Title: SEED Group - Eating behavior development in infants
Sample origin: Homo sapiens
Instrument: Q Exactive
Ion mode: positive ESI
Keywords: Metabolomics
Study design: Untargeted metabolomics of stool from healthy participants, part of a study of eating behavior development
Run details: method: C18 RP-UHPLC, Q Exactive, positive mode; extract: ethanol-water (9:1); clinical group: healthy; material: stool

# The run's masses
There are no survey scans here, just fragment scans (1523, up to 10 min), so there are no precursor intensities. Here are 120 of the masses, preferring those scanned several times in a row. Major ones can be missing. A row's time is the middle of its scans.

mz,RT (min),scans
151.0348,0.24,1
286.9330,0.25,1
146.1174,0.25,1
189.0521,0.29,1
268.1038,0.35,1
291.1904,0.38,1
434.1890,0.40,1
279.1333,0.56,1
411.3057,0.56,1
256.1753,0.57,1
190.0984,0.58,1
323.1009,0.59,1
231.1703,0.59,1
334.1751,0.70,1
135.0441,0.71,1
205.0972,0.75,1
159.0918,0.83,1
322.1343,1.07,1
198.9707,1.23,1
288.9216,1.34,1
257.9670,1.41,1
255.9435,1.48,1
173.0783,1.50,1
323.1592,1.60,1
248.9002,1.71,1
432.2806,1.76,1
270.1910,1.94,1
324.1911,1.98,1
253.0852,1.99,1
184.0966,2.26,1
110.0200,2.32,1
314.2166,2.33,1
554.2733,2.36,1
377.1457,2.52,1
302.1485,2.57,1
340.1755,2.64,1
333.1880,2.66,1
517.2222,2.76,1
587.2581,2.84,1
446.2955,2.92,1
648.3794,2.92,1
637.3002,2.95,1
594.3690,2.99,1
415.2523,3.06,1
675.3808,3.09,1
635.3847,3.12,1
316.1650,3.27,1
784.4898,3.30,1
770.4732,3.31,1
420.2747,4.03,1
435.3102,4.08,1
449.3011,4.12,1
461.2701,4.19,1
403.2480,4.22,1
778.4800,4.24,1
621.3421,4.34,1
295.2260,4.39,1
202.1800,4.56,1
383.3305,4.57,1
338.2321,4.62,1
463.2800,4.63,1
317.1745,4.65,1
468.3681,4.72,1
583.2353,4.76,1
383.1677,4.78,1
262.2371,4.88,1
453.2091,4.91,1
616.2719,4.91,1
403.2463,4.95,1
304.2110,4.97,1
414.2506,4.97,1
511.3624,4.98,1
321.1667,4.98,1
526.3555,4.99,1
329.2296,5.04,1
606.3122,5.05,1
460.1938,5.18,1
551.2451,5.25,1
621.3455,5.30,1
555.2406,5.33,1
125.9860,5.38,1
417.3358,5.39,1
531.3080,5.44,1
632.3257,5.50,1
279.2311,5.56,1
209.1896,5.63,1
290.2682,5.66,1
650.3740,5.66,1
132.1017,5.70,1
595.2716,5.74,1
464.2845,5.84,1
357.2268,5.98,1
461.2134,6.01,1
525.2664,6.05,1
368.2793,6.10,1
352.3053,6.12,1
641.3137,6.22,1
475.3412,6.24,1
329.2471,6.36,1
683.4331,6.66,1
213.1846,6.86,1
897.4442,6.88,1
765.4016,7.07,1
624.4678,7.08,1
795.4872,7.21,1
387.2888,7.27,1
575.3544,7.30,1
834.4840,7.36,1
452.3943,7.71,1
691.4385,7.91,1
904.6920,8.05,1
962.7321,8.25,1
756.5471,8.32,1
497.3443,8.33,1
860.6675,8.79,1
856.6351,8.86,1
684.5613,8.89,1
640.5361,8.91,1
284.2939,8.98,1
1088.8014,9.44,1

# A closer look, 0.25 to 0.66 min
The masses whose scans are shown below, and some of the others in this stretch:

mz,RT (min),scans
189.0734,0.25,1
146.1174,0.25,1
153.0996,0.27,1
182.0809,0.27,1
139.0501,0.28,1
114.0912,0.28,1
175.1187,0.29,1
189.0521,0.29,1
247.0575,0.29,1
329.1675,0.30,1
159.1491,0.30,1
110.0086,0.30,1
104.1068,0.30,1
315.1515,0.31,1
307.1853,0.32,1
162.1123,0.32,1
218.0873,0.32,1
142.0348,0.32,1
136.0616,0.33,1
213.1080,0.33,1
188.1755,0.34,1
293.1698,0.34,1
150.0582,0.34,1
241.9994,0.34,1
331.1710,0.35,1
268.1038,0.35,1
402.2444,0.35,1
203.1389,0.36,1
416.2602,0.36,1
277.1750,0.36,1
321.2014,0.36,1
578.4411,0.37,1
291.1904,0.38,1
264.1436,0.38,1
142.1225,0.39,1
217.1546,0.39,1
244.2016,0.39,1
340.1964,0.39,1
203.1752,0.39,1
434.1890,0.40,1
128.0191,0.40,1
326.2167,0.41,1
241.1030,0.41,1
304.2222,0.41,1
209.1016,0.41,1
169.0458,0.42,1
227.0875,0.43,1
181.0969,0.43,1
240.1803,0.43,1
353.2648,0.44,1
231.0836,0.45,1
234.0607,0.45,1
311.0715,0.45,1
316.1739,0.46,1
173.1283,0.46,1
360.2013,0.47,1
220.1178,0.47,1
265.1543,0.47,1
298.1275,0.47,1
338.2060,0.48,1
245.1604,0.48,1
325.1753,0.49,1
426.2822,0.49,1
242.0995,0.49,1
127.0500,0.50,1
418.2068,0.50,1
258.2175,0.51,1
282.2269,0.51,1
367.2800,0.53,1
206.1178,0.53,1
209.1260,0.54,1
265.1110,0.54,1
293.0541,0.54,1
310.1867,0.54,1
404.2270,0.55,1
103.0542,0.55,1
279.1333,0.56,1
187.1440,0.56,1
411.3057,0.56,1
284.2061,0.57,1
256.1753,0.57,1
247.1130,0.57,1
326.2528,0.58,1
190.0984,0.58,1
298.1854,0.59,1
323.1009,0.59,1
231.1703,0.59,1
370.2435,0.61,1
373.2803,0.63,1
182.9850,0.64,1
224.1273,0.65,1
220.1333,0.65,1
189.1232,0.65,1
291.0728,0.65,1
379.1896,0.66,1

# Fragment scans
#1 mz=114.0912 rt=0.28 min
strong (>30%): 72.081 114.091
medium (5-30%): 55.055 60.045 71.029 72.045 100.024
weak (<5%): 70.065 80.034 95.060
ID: Composition C6H12NO+; not identified further. Confidence 0.98.
Assigned peaks: 55.055 = C4H7+; 60.045 = C2H6NO+; 70.065 = C4H8N+; 72.045 = C3H6NO+; 72.081 = C4H10N+; 114.091 = C6H12NO+ (precursor)

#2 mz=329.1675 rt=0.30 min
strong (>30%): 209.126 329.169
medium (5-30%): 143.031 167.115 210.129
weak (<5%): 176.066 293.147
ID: C13H26N2NaO6+; most likely C13H26N2O6 as [M+Na]+. No structure assigned. Confidence 0.98.
Assigned peaks: 143.031 = C4H8NaO4+; 167.115 = C7H16N2NaO+; 209.126 = C9H18N2NaO2+; 329.169 = C13H26N2NaO6+ (precursor)
Structure candidates for C13H26N2O6 [M+Na]+, most likely first: CC(=O)NCCCCCNC(C=O)C(O)C(O)C(O)CO (in silico) (0.05); CC(=O)NCCCCCNC1OC(CO)C(O)C(O)C1O (in silico) (0.05); CC(=O)NCCCCCNC1C(O)OC(CO)C(O)C1O (in silico) (0.03); something else (0.87)

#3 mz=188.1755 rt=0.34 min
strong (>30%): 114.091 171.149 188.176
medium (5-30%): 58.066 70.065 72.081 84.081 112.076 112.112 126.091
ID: C9H22N3O+; most likely C9H21N3O as [M+H]+. No structure assigned. Confidence 0.99.
Assigned peaks: 58.066 = C3H8N+; 70.065 = C4H8N+; 72.081 = C4H10N+; 84.081 = C5H10N+; 112.112 = C7H14N+; 114.091 = C6H12NO+; 171.149 = C9H19N2O+; 188.176 = C9H22N3O+ (precursor)
Structure candidates for C9H21N3O [M+H]+, most likely first: N1-Acetylspermidine, CC(=O)NCCCNCCCCN (0.09); N8-Acetylspermidine, CC(=O)NCCCCNCCCN (0.06); something else (0.85)

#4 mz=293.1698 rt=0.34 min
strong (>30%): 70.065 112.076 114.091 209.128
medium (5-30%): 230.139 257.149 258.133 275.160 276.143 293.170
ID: C12H25N2O6+; most likely C12H24N2O6 as [M+H]+. No structure assigned. Confidence 1.00.
Assigned peaks: 70.065 = C4H8N+; 112.076 = C6H10NO+; 114.091 = C6H12NO+; 209.128 = C11H17N2O2+; 230.139 = C11H20NO4+; 257.149 = C12H21N2O4+; 258.133 = C12H20NO5+; 275.160 = C12H23N2O5+; 293.170 = C12H25N2O6+ (precursor)

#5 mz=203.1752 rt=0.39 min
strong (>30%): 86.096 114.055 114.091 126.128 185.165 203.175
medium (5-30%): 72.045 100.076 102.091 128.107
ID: Composition C10H23N2O2+; not identified further. Confidence 1.00.
Assigned peaks: 72.045 = C3H6NO+; 86.096 = C5H12N+; 100.076 = C5H10NO+; 102.091 = C5H12NO+; 114.091 = C6H12NO+; 126.128 = C8H16N+; 128.107 = C7H14NO+; 185.165 = C10H21N2O+; 203.175 = C10H23N2O2+ (precursor)

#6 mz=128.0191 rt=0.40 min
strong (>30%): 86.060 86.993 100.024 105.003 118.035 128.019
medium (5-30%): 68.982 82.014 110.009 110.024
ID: Reads as magnesium adduct ion (MgC3H6NO3+). Confidence 0.73.

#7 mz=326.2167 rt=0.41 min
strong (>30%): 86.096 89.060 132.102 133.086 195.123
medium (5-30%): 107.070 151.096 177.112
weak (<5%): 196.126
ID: Best ion formula, uncertain: C14H32NO7+. Another ion of the same compound would help confirm this. Confidence 0.87.
Assigned peaks: 86.096 = C5H12N+; 89.060 = C4H9O2+; 107.070 = C4H11O3+; 132.102 = C6H14NO2+; 151.096 = C6H15O4+; 177.112 = C8H17O4+; 195.123 = C8H19O5+

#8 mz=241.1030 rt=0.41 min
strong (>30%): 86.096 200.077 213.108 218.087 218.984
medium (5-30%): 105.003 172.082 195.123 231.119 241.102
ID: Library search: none. No formula scored well. Precursor loses CO to 213.108.

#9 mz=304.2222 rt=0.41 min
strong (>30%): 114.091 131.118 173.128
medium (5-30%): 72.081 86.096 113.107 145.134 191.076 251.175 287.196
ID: Best ion formula, uncertain: C14H30N3O4+. Confidence 0.54.
Assigned peaks: 72.081 = C4H10N+; 86.096 = C5H12N+; 113.107 = C6H13N2+; 114.091 = C6H12NO+; 131.118 = C6H15N2O+; 145.134 = C7H17N2O+; 173.128 = C8H17N2O2+; 251.175 = C14H23N2O2+; 287.196 = C14H27N2O4+

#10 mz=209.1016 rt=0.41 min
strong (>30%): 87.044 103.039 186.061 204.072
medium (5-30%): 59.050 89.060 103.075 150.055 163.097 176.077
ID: Composition C8H17O6+; not identified further. Confidence 0.99.
Assigned peaks: 59.050 = C3H7O+; 87.044 = C4H7O2+; 89.060 = C4H9O2+; 103.039 = C4H7O3+; 103.075 = C5H11O2+; 163.097 = C7H15O4+

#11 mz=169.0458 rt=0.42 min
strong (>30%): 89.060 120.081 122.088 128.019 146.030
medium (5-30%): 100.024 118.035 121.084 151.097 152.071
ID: Reads as magnesium adduct ion (MgC5H9N2O3+). This scan alone may not settle the call. Confidence 0.91.

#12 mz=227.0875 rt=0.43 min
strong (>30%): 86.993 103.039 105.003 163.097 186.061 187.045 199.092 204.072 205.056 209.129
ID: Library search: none. No formula scored well. Precursor loses CO to 199.092. Small ions: 163.097 C7H15O4+, 103.039 C4H7O3+.

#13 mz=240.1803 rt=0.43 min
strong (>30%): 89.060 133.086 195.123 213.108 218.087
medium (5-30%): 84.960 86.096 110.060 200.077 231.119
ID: Composition C10H26NO5+; not identified further. This scan alone may not settle the call.

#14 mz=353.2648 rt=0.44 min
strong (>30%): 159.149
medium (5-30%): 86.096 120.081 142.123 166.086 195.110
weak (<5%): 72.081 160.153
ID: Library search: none. Candidate ion formulas, none certain: C16H37N2O6+ 0.16. Small ions: 159.149 C8H19N2O+, 142.123 C8H16NO+, 120.081 C8H10N+, 86.096 C5H12N+.

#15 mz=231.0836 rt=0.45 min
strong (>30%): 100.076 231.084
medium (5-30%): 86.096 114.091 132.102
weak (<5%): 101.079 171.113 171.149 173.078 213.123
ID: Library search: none. No formula scored well. Small ions: 100.076 C5H10NO+.

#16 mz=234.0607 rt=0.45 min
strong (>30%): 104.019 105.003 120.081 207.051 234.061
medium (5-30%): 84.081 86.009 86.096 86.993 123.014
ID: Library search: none. No formula scored well. Precursor loses HCN to 207.051.

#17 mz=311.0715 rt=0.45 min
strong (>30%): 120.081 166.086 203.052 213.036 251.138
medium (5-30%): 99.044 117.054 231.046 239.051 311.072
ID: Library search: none. Candidate ion formulas, none certain: C9H15N2O10+ 0.81. If right, neutral C9H14N2O10, [M+H]+. Assuming C9H15N2O10+: fragments: 239.051 C6H11N2O8+, 231.046 C4H11N2O9+, 213.036 C4H9N2O8+, 203.052 C3H11N2O8+, 117.054 C5H9O3+, 99.044 C5H7O2+.

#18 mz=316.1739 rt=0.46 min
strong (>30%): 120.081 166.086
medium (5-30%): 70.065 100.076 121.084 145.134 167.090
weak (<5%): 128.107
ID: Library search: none. Candidate ion formulas, none certain: C15H26NO6+ 0.11. Small ions: 145.134 C7H17N2O+, 120.081 C8H10N+, 100.076 C5H10NO+, 70.065 C4H8N+. Often a marker: 120.081 (phenylalanine immonium); isomers are possible.

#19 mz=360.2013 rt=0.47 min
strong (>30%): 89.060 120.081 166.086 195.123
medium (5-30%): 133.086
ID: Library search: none. Candidate ion formulas, none certain: C17H30NO7+ 0.89. Assuming C17H30NO7+: assigned product ions: 195.123 C8H19O5+, 166.086 C9H12NO2+, 89.060 C4H9O2+.

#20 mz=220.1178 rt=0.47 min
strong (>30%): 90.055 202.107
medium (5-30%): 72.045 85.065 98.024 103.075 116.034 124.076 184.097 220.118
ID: Neutral formula C9H17NO5 ([M+H]+); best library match pantothenic acid, SMILES C(=O)(O)CCNC(=O)C(O)C(C)(C)CO.
Assigned peaks: 72.045 = C3H6NO+; 85.065 = C5H9O+; 90.055 = C3H8NO2+; 98.024 = C4H4NO2+; 103.075 = C5H11O2+ (*C(O)C(C)(C)CO); 116.034 = C4H6NO3+ (*C(=O)NCCC(=O)O); 124.076 = C7H10NO+; 184.097 = C9H14NO3+; 202.107 = C9H16NO4+; 220.118 = C9H18NO5+ (precursor)

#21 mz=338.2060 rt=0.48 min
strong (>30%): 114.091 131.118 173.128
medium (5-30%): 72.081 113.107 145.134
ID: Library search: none. Candidate ion formulas, none certain: C17H28N3O4+ 0.31. Small ions: 173.128 C8H17N2O2+, 145.134 C7H17N2O+, 131.118 C6H15N2O+, 114.091 C6H12NO+, 113.107 C6H13N2+, 72.081 C4H10N+.

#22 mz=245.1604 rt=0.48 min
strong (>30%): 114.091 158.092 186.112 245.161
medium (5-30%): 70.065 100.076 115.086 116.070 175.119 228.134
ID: [M+H]+ of C10H20N4O3; a weak lead is C4:0 N-Acyl Arginine, CCCC(=O)NC(CCCNC(=N)N)C(=O)O or something close to it. This structure is predicted, not taken from a compound database. Confidence 0.74. Class: Carboxylic acids and derivatives.
Assigned peaks: 70.065 = C4H8N+; 100.076 = C5H10NO+; 114.091 = C6H12NO+; 115.086 = C5H11N2O+; 116.070 = C5H10NO2+; 158.092 = C6H12N3O2+; 175.119 = C6H15N4O2+; 186.112 = C9H16NO3+; 228.134 = C10H18N3O3+; 245.161 = C10H21N4O3+ (precursor)

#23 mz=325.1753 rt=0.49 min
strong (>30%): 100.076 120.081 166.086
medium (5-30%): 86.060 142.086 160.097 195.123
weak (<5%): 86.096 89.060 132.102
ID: C16H25N2O5+; most likely C16H24N2O5 as [M+H]+. No structure assigned. This scan alone may not settle the call. Confidence 0.74.
Assigned peaks: 86.060 = C4H8NO+; 86.096 = C5H12N+; 89.060 = C4H9O2+; 100.076 = C5H10NO+; 120.081 = C8H10N+; 132.102 = C6H14NO2+; 142.086 = C7H12NO2+; 160.097 = C7H14NO3+; 166.086 = C9H12NO2+; 195.123 = C8H19O5+

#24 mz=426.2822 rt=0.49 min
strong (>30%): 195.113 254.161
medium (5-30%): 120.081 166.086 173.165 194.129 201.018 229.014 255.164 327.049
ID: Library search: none. No formula scored well. Small ions: 173.165 C9H21N2O+, 120.081 C8H10N+. Often a marker: 120.081 (phenylalanine immonium); isomers are possible.

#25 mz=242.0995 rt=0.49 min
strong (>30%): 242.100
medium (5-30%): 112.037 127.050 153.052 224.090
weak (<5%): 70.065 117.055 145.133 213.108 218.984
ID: Comes out with scan 20, and together they fit one molecule, C9H17NO5, as [M+H]+ there and [M+Na]+ here. The ion is then C9H17NNaO5+.
Assigned peaks: 70.065 = C4H8N+; 112.037 = C3H7NNaO2+; 117.055 = C5H9O3+; 153.052 = C6H10NaO3+; 224.090 = C9H15NNaO4+; 242.100 = C9H17NNaO5+ (precursor)

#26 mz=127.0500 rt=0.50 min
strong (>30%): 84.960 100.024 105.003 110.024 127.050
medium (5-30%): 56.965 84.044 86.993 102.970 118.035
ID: [M+H]+ of C5H6N2O2, probably Thymine, Cc1cnc(O)nc1O.

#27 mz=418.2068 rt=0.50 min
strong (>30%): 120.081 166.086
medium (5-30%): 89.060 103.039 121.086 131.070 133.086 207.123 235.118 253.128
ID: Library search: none. Candidate ion formulas, none certain: C19H32NO9+ 0.86. If right, neutral C19H28O9, [M+NH4]+. Assuming C19H32NO9+: assigned product ions: 253.128 C10H21O7+, 235.118 C10H19O6+, 207.123 C9H19O5+, 166.086 C9H12NO2+, 131.070 C6H11O3+, 103.039 C4H7O3+, 89.060 C4H9O2+.

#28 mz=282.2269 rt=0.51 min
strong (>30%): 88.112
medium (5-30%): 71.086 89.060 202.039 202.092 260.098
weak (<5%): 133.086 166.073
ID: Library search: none. No formula scored well. Small ions: 88.112 C5H14N+, 71.086 C5H11+.

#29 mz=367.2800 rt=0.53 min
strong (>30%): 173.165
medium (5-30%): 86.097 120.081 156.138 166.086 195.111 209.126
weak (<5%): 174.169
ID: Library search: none. Candidate ion formulas, none certain: C17H39N2O6+ 0.27. Small ions: 173.165 C9H21N2O+, 156.138 C9H18NO+, 120.081 C8H10N+, 86.097 C5H12N+. Often a marker: 86.097 (leucine or isoleucine immonium); isomers are possible.

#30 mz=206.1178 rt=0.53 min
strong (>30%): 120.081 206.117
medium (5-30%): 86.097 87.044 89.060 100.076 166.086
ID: C12H16NO2+; most likely C12H15NO2 as [M+H]+. No structure assigned. Confidence 0.83.
Assigned peaks: 86.097 = C5H12N+; 87.044 = C4H7O2+; 100.076 = C5H10NO+; 120.081 = C8H10N+; 166.086 = C9H12NO2+; 206.117 = C12H16NO2+ (precursor)
Structure candidates for C12H15NO2 [M+H]+, most likely first: 3-phenyl-2-(prop-1-en-2-ylamino)propanoic acid, C=C(C)NC(Cc1ccccc1)C(=O)O (0.45); something else (0.55)

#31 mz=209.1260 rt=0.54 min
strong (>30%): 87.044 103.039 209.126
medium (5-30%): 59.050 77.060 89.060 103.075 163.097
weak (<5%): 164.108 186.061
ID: Best ion formula, uncertain: C9H18N2NaO2+. Confidence 0.59.
Assigned peaks: 59.050 = C3H7O+; 77.060 = C3H9O2+; 87.044 = C4H7O2+; 103.075 = C5H11O2+; 209.126 = C9H18N2NaO2+ (precursor)

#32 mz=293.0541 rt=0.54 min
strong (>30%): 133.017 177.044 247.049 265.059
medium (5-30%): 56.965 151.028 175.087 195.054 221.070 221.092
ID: Reads as calcium adduct ion (CaC9H17O8+). Confidence 0.74.

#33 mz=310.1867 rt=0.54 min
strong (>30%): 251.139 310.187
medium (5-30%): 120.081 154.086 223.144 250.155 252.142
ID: Best ion formula, uncertain: C14H24N5O3+. Confidence 0.55.
Assigned peaks: 120.081 = C8H10N+; 154.086 = C8H12NO2+; 223.144 = C12H19N2O2+; 250.155 = C13H20N3O2+; 251.139 = C13H19N2O3+; 310.187 = C14H24N5O3+ (precursor)

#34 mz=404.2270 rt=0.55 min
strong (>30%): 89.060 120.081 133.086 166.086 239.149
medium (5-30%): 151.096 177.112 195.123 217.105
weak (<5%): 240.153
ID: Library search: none. No formula scored well. Small ions: 151.096 C6H15O4+, 120.081 C8H10N+, 89.060 C4H9O2+. Often a marker: 120.081 (phenylalanine immonium), 89.060 (polyethylene glycol unit); isomers are possible.

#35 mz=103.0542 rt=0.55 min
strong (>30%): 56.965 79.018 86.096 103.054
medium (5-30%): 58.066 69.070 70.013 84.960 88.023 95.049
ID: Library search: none. No formula scored well.

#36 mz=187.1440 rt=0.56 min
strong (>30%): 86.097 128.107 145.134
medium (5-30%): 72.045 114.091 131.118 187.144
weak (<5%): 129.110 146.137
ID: Putatively N-(5-acetamidopentyl)acetamide (C9H18N2O2, [M+H]+): CC(=O)NCCCCCNC(C)=O.
Assigned peaks: 72.045 = C3H6NO+; 86.097 = C5H12N+; 114.091 = C6H12NO+ (*CCCCNC(C)=O); 128.107 = C7H14NO+ (*CCCCCNC(C)=O); 131.118 = C6H15N2O+; 145.134 = C7H17N2O+; 187.144 = C9H19N2O2+ (precursor)

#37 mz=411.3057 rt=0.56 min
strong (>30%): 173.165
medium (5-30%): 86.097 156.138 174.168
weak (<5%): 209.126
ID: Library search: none. Candidate ion formulas, none certain: C19H43N2O7+ 0.19. Small ions: 173.165 C9H21N2O+, 156.138 C9H18NO+, 86.097 C5H12N+.

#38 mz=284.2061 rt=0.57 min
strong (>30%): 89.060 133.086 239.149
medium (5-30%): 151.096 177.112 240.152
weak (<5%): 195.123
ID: [M+NH4]+ of C12H26O6; best candidate, uncertain: 3,6,9,12,15-Pentaoxaheptadecan-1-ol, CCOCCOCCOCCOCCOCCO. Confidence 0.55.
Assigned peaks: 89.060 = C4H9O2+; 151.096 = C6H15O4+; 195.123 = C8H19O5+; 239.149 = C10H23O6+
Structure candidates for C12H26O6 [M+NH4]+, most likely first: 3,6,9,12,15-Pentaoxaheptadecan-1-ol, CCOCCOCCOCCOCCOCCO (0.55); something else (0.45)

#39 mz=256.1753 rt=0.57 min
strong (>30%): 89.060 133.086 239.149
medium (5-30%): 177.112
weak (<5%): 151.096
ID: Likely pentaethylene glycol, OCCOCCOCCOCCOCCO or a close isomer (C10H22O6, [M+NH4]+). Confidence 0.75. Class: Organooxygen compounds.
Assigned peaks: 89.060 = C4H9O2+; 151.096 = C6H15O4+; 177.112 = C8H17O4+; 239.149 = C10H23O6+
Structure candidates for C10H22O6 [M+NH4]+, most likely first: pentaethylene glycol, OCCOCCOCCOCCOCCO (0.46); something else (0.54)

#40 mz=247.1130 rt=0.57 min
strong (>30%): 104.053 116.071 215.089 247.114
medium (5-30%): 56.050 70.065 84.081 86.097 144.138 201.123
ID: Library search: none. No formula scored well. Small ions: 144.138 C8H18NO+, 116.071 C5H10NO2+, 86.097 C5H12N+, 84.081 C5H10N+, 70.065 C4H8N+, 56.050 C3H6N+. Often a marker: 86.097 (leucine or isoleucine immonium), 70.065 (proline immonium); isomers are possible.

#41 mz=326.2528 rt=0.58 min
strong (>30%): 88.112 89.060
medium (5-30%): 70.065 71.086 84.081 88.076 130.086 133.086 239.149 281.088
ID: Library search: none. No formula scored well. Small ions: 89.060 C4H9O2+, 88.112 C5H14N+, 88.076 C4H10NO+, 84.081 C5H10N+, 71.086 C5H11+, 70.065 C4H8N+. Often a marker: 89.060 (polyethylene glycol unit); isomers are possible.

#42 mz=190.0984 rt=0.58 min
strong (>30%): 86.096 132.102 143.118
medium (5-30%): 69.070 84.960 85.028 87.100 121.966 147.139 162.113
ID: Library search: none. No formula scored well. Small ions: 86.096 C5H12N+, 69.070 C5H9+. Often a marker: 86.096 (leucine or isoleucine immonium); isomers are possible.

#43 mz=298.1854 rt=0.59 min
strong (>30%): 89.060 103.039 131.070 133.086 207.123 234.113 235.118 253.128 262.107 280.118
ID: Composition C12H28NO7+; not identified further. This scan alone may not settle the call. Confidence 0.94.
Assigned peaks: 89.060 = C4H9O2+; 103.039 = C4H7O3+; 131.070 = C6H11O3+; 207.123 = C9H19O5+; 235.118 = C10H19O6+; 253.128 = C10H21O7+

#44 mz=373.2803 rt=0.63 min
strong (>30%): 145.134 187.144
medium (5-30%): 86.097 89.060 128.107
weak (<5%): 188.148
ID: Elutes with scan 36, and the two masses fit one molecule, C9H18N2O2, as [M+H]+ there and [2M+H]+ here. That would make the ion C18H37N4O4+.
Assigned peaks: 86.097 = C5H12N+; 128.107 = C7H14NO+; 145.134 = C7H17N2O+; 187.144 = C9H19N2O2+

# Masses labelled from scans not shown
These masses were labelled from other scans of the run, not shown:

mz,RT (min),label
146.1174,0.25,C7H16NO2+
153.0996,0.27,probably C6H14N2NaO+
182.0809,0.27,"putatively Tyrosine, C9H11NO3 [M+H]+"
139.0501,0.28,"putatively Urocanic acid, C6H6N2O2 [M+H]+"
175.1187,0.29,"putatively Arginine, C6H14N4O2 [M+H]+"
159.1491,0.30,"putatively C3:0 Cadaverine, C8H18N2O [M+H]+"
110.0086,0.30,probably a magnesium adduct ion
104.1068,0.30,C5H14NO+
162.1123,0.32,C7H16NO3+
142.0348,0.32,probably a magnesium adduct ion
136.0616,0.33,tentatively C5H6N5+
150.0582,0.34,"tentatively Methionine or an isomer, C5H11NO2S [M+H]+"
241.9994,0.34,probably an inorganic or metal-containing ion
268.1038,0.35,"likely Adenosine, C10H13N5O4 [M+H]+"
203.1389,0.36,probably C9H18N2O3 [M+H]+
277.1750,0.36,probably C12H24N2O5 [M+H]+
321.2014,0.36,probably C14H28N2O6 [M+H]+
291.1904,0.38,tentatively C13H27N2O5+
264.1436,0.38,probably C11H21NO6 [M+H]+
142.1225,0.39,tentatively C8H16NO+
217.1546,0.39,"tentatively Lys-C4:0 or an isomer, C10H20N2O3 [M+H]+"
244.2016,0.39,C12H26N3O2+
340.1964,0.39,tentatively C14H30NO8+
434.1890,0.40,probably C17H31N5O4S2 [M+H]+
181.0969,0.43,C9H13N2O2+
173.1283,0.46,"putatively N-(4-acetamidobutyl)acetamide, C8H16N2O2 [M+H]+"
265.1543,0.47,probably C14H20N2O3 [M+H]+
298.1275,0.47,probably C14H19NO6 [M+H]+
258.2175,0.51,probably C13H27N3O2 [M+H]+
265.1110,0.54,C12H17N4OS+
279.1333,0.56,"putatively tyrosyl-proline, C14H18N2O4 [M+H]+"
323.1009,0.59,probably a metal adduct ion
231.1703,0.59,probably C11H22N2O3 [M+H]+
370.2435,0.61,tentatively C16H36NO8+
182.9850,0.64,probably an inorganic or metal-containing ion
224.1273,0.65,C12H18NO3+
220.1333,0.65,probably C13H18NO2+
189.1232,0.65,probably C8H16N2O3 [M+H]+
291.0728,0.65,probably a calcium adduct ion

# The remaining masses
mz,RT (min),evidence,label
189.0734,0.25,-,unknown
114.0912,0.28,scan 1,C6H12NO+
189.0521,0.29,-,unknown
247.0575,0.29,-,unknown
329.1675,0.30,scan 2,probably C13H26N2O6 [M+Na]+
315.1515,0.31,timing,probably [M+Na]+ of the molecule that gives 293.1698 (C12H24N2O6)
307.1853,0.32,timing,probably [M+H]+ of the molecule that gives 329.1675 (C13H26N2O6)
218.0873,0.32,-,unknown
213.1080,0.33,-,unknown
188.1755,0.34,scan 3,probably C9H21N3O [M+H]+
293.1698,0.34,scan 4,probably C12H24N2O6 [M+H]+
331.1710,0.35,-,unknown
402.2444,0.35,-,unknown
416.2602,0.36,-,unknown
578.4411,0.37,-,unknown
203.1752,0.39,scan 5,C10H23N2O2+
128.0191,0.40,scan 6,probably a magnesium adduct ion
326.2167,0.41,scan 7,tentatively C14H32NO7+
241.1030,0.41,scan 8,unknown
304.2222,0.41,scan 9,tentatively C14H30N3O4+
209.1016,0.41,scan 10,C8H17O6+
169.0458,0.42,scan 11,probably a magnesium adduct ion
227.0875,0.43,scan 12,unknown
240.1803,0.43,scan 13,probably C10H26NO5+
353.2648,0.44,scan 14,unknown
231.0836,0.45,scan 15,unknown
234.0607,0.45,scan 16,unknown
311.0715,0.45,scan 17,unknown
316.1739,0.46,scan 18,unknown
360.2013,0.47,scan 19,unknown
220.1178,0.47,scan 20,"putatively pantothenic acid, C9H17NO5 [M+H]+"
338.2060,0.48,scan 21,unknown
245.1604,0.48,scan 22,"tentatively C4:0 N-Acyl Arginine or an isomer, C10H20N4O3 [M+H]+"
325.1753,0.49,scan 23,probably C16H24N2O5 [M+H]+
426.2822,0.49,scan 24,unknown
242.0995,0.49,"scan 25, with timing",probably [M+Na]+ of the molecule that gives 220.1178 (putatively pantothenic acid)
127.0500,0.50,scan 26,"likely Thymine, C5H6N2O2 [M+H]+"
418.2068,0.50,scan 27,unknown
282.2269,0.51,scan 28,unknown
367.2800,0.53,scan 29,unknown
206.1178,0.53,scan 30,probably C12H15NO2 [M+H]+
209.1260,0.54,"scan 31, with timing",probably [M+Na]+ of the molecule that gives 187.1440 (putatively N-(5-acetamidopentyl)acetamide)
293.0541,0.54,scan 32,probably a calcium adduct ion
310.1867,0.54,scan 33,tentatively C14H24N5O3+
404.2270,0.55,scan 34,unknown
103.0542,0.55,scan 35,unknown
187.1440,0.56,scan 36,"putatively N-(5-acetamidopentyl)acetamide, C9H18N2O2 [M+H]+"
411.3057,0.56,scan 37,unknown
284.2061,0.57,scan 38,"tentatively 3,6,9,12,15-Pentaoxaheptadecan-1-ol, C12H26O6 [M+NH4]+, usually a lab contaminant"
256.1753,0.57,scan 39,"likely pentaethylene glycol or an isomer, C10H22O6 [M+NH4]+, usually a lab contaminant"
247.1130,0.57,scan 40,unknown
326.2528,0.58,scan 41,unknown
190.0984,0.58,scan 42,unknown
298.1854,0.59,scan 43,probably C12H28NO7+
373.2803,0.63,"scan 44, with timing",probably [2M+H]+ of the molecule that gives 187.1440 (putatively N-(5-acetamidopentyl)acetamide)
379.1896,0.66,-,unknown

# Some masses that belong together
- At 0.30 min, 2 masses probably come from one molecule, C13H26N2O6: 329.1675 [M+Na]+ and 307.1853 [M+H]+.
- At 0.34 min, 2 masses probably come from one molecule, C12H24N2O6: 293.1698 [M+H]+ and 315.1515 [M+Na]+.
- At 0.47 min, 2 masses probably come from one molecule, putatively pantothenic acid (C9H17NO5): 220.1178 [M+H]+ and 242.0995 [M+Na]+.
- At 0.56 min, 3 masses probably come from one molecule, putatively N-(5-acetamidopentyl)acetamide (C9H18N2O2): 187.1440 [M+H]+, 209.1260 [M+Na]+ and 373.2803 [2M+H]+.